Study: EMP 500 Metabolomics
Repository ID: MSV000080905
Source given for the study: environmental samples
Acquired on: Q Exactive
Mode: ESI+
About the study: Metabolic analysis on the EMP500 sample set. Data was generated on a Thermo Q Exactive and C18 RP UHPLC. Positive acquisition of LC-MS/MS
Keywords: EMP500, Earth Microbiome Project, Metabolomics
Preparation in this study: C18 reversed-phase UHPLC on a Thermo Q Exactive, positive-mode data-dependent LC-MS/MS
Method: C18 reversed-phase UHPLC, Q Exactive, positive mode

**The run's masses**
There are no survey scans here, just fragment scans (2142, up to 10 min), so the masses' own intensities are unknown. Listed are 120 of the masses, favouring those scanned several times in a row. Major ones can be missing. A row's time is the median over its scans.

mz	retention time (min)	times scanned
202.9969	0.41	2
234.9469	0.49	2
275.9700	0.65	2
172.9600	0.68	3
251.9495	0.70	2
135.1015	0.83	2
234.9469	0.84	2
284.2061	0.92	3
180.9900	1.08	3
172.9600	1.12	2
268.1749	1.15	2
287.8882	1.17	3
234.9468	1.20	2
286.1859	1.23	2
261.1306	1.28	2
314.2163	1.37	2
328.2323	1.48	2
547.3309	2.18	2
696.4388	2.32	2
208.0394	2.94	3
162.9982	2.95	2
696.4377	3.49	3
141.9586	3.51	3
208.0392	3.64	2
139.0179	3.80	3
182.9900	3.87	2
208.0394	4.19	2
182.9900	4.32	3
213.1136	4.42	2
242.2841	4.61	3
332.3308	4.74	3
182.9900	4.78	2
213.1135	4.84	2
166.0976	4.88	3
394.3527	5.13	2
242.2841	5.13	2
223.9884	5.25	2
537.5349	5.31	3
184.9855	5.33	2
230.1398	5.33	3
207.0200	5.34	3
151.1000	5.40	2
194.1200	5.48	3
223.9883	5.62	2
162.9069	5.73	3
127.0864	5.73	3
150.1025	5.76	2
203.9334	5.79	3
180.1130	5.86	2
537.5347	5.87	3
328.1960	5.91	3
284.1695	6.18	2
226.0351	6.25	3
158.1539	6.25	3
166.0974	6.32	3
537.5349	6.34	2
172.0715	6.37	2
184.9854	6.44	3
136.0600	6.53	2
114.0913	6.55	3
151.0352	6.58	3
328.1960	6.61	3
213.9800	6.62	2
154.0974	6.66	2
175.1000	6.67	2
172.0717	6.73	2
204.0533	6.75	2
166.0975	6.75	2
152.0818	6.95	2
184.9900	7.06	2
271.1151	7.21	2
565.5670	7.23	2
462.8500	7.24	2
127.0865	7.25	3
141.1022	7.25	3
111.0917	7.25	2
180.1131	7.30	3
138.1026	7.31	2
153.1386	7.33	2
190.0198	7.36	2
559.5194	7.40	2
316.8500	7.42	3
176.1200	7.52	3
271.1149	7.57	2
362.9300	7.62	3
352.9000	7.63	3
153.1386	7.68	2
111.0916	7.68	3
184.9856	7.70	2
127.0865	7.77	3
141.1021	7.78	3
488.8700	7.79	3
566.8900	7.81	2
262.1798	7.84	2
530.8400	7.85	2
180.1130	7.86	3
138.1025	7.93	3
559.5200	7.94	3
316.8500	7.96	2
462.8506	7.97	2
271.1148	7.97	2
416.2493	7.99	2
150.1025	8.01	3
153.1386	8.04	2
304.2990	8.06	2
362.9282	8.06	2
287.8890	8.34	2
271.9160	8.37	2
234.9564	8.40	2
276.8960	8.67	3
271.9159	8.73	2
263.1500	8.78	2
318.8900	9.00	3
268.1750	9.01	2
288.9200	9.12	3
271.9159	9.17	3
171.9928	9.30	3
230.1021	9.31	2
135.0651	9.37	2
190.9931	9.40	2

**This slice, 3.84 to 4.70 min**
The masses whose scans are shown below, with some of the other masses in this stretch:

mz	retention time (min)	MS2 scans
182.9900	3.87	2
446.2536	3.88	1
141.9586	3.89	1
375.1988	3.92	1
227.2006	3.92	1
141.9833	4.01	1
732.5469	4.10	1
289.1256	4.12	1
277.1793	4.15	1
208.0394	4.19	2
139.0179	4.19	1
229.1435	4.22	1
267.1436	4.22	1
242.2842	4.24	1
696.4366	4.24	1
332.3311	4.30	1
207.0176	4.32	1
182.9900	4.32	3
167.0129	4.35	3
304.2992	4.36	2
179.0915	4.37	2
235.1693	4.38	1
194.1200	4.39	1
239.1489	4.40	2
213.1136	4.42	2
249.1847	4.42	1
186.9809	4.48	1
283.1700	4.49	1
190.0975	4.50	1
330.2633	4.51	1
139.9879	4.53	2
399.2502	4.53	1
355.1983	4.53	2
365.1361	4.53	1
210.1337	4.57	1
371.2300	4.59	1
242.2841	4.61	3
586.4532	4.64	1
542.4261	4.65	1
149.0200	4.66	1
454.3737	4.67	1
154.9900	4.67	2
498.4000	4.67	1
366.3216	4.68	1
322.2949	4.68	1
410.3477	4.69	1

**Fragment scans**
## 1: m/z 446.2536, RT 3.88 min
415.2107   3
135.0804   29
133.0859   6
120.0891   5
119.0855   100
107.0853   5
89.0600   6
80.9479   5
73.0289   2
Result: Likely formula C25H32O6 ([M+NH4]+, ion C25H36NO6+).
Candidates for C25H32O6 [M+NH4]+, with the chance of each:
  Cc1ccc(C2OC(C(O)CO)C3OC(c4ccc(C)c(C)c4)OC(C)C3O2)cc1C: 0.13
  Cc1ccc(C2OC3COC(c4ccc(C(C)C)cc4)OC3C(C(O)CO)O2)cc1C: 0.09
  Cc1ccc(C2OCC3OC(c4ccc(C(C)C)cc4)OC(C(O)CO)C3O2)cc1C: 0.05
  other: 0.73
Peak formulas, by exact mass:
  m/z 107.0853 C8H11+
  m/z 119.0855 C9H11+
  m/z 135.0804 C9H11O+

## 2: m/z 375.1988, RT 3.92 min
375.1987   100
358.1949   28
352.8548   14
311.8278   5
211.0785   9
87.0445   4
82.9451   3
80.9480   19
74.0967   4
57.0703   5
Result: Low-mass fragments fit 87.0445 C4H7O2+, 74.0967 C4H12N+, 57.0703 C4H9+. Formula: undetermined. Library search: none.

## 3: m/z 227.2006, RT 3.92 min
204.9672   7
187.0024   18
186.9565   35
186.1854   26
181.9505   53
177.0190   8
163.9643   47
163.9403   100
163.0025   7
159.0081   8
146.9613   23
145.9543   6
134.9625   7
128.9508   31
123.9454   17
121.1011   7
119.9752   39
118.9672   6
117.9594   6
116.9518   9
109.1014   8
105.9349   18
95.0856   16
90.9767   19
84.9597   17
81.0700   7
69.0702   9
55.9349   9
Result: Likely formula C14H26O2 ([M+H]+, ion C14H27O2+). Much of the strong signal is not assigned to this ion.

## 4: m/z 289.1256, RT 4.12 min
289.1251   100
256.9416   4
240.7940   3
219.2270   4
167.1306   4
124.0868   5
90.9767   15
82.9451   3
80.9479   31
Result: Reads as inorganic or metal-containing ion. A better scan would help confirm this.

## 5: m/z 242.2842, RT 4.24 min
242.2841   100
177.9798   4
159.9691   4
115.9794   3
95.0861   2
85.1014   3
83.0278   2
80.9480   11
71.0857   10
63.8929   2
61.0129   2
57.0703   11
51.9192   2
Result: Composition C16H36N+; not identified further.

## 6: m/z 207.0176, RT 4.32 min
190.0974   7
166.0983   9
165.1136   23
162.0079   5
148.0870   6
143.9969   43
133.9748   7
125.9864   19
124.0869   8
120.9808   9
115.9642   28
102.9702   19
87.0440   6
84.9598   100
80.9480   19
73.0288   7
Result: Reads as inorganic or metal-containing ion.

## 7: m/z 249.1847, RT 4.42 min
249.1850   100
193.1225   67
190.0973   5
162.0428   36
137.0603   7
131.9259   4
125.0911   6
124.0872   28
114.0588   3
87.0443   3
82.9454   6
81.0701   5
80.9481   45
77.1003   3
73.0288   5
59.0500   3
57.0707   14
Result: Composition C16H25O2+; not identified further. A better scan would help confirm this.

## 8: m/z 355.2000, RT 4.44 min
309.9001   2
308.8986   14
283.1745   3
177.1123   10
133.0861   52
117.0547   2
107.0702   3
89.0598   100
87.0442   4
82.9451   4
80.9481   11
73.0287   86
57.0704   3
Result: Low-mass fragments fit 89.0598 C4H9O2+, 73.0287 C3H5O2+. Often a marker: 89.0598 (polyethylene glycol unit); isomers are possible. Formula: undetermined. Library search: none.

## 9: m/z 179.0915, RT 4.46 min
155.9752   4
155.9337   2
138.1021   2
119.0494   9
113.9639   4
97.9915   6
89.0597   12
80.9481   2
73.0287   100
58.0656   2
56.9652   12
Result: Tentative composition C7H15O5+.
Candidates for C7H14O5 [M+H]+, with the chance of each:
  2-[2-(2-hydroxyethoxy)ethoxy]ethyl formate, O=COCCOCCOCCO: 0.40
  other: 0.60
Peak formulas, by exact mass:
  m/z 73.0287 C3H5O2+ loss of C4H10O3
  m/z 89.0597 C4H9O2+ loss of C3H6O3

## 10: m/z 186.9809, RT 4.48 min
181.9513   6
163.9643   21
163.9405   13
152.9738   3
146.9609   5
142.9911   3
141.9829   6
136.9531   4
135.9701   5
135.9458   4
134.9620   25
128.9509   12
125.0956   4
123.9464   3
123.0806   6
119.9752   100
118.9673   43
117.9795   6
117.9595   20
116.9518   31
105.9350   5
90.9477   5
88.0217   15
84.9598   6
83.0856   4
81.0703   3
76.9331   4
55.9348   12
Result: Reads as inorganic or metal-containing ion.

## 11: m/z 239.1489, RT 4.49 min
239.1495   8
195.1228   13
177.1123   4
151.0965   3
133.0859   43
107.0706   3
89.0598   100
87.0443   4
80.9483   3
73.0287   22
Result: [M+H]+ of C10H22O6, probably pentaethylene glycol, OCCOCCOCCOCCOCCO.
Candidates for C10H22O6 [M+H]+, with the chance of each:
  pentaethylene glycol, OCCOCCOCCOCCOCCO: 0.88
  other: 0.12
Peak formulas, by exact mass:
  m/z 73.0287 C3H5O2+
  m/z 89.0598 C4H9O2+ from *CCOCCO
  m/z 195.1228 C8H19O5+ loss of C2H4O
  m/z 239.1495 C10H23O6+ precursor

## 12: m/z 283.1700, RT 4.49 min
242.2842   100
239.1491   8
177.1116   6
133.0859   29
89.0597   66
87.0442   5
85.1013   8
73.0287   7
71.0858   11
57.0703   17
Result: Low-mass fragments fit 89.0597 C4H9O2+, 85.1013 C6H13+, 73.0287 C3H5O2+, 71.0858 C5H11+, 57.0703 C4H9+. Often a marker: 89.0597 (polyethylene glycol unit); isomers are possible. Formula: undetermined. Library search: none.

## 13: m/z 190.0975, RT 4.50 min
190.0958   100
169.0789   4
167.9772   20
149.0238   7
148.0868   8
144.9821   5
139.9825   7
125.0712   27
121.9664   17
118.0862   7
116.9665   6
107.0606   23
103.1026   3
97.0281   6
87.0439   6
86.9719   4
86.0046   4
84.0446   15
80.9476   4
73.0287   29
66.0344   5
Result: Precursor loses C2H2O to 148.0868. Low-mass fragments fit 148.0868 C8H10N3+, 107.0606 C6H7N2+, 84.0446 C4H6NO+, 66.0344 C4H4N+. Often a marker: 84.0446 (glutamate or glutamine fragment); isomers are possible. Formula: undetermined. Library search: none.

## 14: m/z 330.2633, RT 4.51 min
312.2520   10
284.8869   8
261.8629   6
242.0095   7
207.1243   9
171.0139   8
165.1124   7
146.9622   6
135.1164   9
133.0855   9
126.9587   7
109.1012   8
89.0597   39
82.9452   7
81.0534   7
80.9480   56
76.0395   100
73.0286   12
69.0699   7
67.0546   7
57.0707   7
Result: Tentatively 3-hydroxyhexadecanoyl glycine, CCCCCCCCCCCCCC(O)CC(=O)NCC(=O)O or a related isomer (C18H35NO4, [M+H]+).
Candidates for C18H35NO4 [M+H]+, with the chance of each:
  3-hydroxyhexadecanoyl glycine, CCCCCCCCCCCCCC(O)CC(=O)NCC(=O)O: 0.18
  other: 0.82
Peak formulas, by exact mass:
  m/z 57.0707 C4H9+
  m/z 67.0546 C5H7+
  m/z 69.0699 C5H9+
  m/z 73.0286 C3H5O2+
  m/z 76.0395 C2H6NO2+
  m/z 109.1012 C8H13+
  m/z 135.1164 C10H15+
  m/z 165.1124 C7H17O4+ loss of C11H19N
  m/z 312.2520 C18H34NO3+ loss of H2O

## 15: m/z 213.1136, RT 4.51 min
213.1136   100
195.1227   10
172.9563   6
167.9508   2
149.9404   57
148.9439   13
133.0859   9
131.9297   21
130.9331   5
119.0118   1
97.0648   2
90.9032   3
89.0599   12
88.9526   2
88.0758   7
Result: Reads as inorganic or metal-containing ion. A better scan would help confirm this.

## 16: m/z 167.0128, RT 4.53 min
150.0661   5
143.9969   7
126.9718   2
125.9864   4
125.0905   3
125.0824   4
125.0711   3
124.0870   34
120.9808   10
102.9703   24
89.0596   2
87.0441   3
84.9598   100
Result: Likely calcium adduct ion: CaC5H7N2O2+.

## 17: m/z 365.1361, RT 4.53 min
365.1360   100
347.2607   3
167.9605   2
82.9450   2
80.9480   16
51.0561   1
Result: Tentative composition C20H22NaO5+. A better scan would help confirm this.

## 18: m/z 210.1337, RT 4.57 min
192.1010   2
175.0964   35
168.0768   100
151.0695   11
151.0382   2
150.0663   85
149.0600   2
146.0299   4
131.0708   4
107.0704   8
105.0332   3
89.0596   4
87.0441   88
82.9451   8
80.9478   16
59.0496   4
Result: Likely formula C8H16O5 ([M+NH4]+, ion C8H20NO5+). Much of the strong signal is not assigned to this ion.

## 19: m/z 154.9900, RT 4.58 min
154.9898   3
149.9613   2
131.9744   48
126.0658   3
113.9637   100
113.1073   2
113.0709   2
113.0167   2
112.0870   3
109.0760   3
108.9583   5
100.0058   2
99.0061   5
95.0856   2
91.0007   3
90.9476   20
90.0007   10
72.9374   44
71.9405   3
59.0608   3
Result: Reads as inorganic or metal-containing ion.

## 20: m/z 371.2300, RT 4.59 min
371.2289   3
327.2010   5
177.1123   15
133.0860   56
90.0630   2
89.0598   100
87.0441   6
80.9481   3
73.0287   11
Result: Likely Octaethylene glycol, OCCOCCOCCOCCOCCOCCOCCOCCO or a close isomer (C16H34O9, [M+H]+).
Candidates for C16H34O9 [M+H]+, with the chance of each:
  Octaethylene glycol, OCCOCCOCCOCCOCCOCCOCCOCCO: 0.46
  other: 0.54
Peak formulas, by exact mass:
  m/z 73.0287 C3H5O2+
  m/z 87.0441 C4H7O2+
  m/z 89.0598 C4H9O2+
  m/z 177.1123 C8H17O4+ loss of C8H18O5
  m/z 327.2010 C14H31O8+ loss of C2H4O
  m/z 371.2289 C16H35O9+ precursor

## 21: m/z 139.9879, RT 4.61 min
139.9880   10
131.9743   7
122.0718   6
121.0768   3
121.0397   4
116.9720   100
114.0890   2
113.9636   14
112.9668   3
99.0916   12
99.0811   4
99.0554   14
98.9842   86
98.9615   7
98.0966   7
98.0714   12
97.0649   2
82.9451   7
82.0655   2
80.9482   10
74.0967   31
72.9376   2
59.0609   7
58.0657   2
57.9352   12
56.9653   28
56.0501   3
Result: Reads as inorganic or metal-containing ion. A better scan would help confirm this.

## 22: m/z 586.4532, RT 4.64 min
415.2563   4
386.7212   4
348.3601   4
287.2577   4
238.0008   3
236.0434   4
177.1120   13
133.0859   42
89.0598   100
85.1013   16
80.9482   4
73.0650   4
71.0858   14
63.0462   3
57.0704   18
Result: Tentatively CCCCCCCCCCCOCCOCCOCCOCCOCCOCCOCCOCCOCCO or a related isomer (C29H60O10, [M+NH4]+).
Peak formulas, by exact mass:
  m/z 57.0704 C4H9+
  m/z 71.0858 C5H11+
  m/z 73.0650 C4H9O+
  m/z 85.1013 C6H13+
  m/z 89.0598 C4H9O2+
  m/z 177.1120 C8H17O4+

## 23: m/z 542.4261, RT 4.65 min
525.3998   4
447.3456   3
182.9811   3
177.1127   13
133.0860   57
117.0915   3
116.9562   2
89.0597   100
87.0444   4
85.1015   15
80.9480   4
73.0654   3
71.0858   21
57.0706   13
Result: Tentatively CCCCCCCCCCCOCCOCCOCCOCCOCCOCCOCCOCCO or a related isomer (C27H56O9, [M+NH4]+).
Peak formulas, by exact mass:
  m/z 57.0706 C4H9+
  m/z 71.0858 C5H11+
  m/z 85.1015 C6H13+
  m/z 87.0444 C4H7O2+
  m/z 89.0597 C4H9O2+
  m/z 177.1127 C8H17O4+

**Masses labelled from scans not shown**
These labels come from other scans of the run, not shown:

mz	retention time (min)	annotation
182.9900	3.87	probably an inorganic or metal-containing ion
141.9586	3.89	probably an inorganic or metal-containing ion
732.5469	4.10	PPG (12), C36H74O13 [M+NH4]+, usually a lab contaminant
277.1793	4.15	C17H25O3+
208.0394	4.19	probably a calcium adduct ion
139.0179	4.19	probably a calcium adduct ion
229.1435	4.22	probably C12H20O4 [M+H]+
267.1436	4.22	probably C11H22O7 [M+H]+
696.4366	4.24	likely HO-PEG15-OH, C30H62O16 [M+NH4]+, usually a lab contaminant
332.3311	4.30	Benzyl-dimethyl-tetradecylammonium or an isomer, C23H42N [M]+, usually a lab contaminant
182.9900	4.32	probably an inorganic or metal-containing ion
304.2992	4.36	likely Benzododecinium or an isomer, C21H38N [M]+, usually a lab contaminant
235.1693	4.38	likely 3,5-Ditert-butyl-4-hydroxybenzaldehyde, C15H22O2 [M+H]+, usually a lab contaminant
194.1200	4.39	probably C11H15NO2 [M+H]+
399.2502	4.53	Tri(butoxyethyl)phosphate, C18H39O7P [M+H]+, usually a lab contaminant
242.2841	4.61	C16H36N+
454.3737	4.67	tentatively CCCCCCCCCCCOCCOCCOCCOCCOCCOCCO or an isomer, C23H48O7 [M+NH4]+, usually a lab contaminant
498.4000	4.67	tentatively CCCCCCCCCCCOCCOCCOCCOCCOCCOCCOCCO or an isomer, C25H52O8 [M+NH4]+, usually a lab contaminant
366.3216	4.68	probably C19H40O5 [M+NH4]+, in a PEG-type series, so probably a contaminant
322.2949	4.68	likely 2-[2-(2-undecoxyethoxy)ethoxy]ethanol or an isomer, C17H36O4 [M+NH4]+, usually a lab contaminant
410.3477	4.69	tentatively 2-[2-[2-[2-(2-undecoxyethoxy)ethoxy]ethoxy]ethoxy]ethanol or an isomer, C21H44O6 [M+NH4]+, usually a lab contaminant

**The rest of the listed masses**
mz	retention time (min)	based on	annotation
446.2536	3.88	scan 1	probably C25H32O6 [M+NH4]+
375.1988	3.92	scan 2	unassigned
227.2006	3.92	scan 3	probably C14H26O2 [M+H]+ (the spectrum may be mixed)
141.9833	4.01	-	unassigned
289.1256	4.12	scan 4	probably an inorganic or metal-containing ion
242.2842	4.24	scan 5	probably C16H36N+
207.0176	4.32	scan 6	probably an inorganic or metal-containing ion
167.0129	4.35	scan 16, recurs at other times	probably a calcium adduct ion (perhaps background, or a peak's tail)
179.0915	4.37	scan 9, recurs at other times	tentatively C7H15O5+ (perhaps background, or a peak's tail)
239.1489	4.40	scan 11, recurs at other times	likely pentaethylene glycol, C10H22O6 [M+H]+, usually a lab contaminant (perhaps background, or a peak's tail)
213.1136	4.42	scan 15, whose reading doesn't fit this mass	unassigned
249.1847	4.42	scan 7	probably C16H25O2+
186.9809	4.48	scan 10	probably an inorganic or metal-containing ion
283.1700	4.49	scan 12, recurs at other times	unassigned (perhaps background, or a peak's tail)
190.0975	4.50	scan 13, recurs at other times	unassigned (perhaps background, or a peak's tail)
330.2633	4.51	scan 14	tentatively 3-hydroxyhexadecanoyl glycine or an isomer, C18H35NO4 [M+H]+
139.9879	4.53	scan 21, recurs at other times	probably an inorganic or metal-containing ion (perhaps background, or a peak's tail)
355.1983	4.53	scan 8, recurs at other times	unassigned (perhaps background, or a peak's tail)
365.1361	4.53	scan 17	tentatively C20H22NaO5+
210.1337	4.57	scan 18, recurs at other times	probably C8H16O5 [M+NH4]+ (the spectrum may be mixed) (perhaps background, or a peak's tail)
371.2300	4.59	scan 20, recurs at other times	likely Octaethylene glycol or an isomer, C16H34O9 [M+H]+, usually a lab contaminant (perhaps background, or a peak's tail)
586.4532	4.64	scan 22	tentatively CCCCCCCCCCCOCCOCCOCCOCCOCCOCCOCCOCCOCCO or an isomer, C29H60O10 [M+NH4]+, usually a lab contaminant
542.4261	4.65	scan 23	tentatively CCCCCCCCCCCOCCOCCOCCOCCOCCOCCOCCOCCO or an isomer, C27H56O9 [M+NH4]+, usually a lab contaminant
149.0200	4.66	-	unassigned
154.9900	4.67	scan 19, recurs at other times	probably an inorganic or metal-containing ion (perhaps background, or a peak's tail)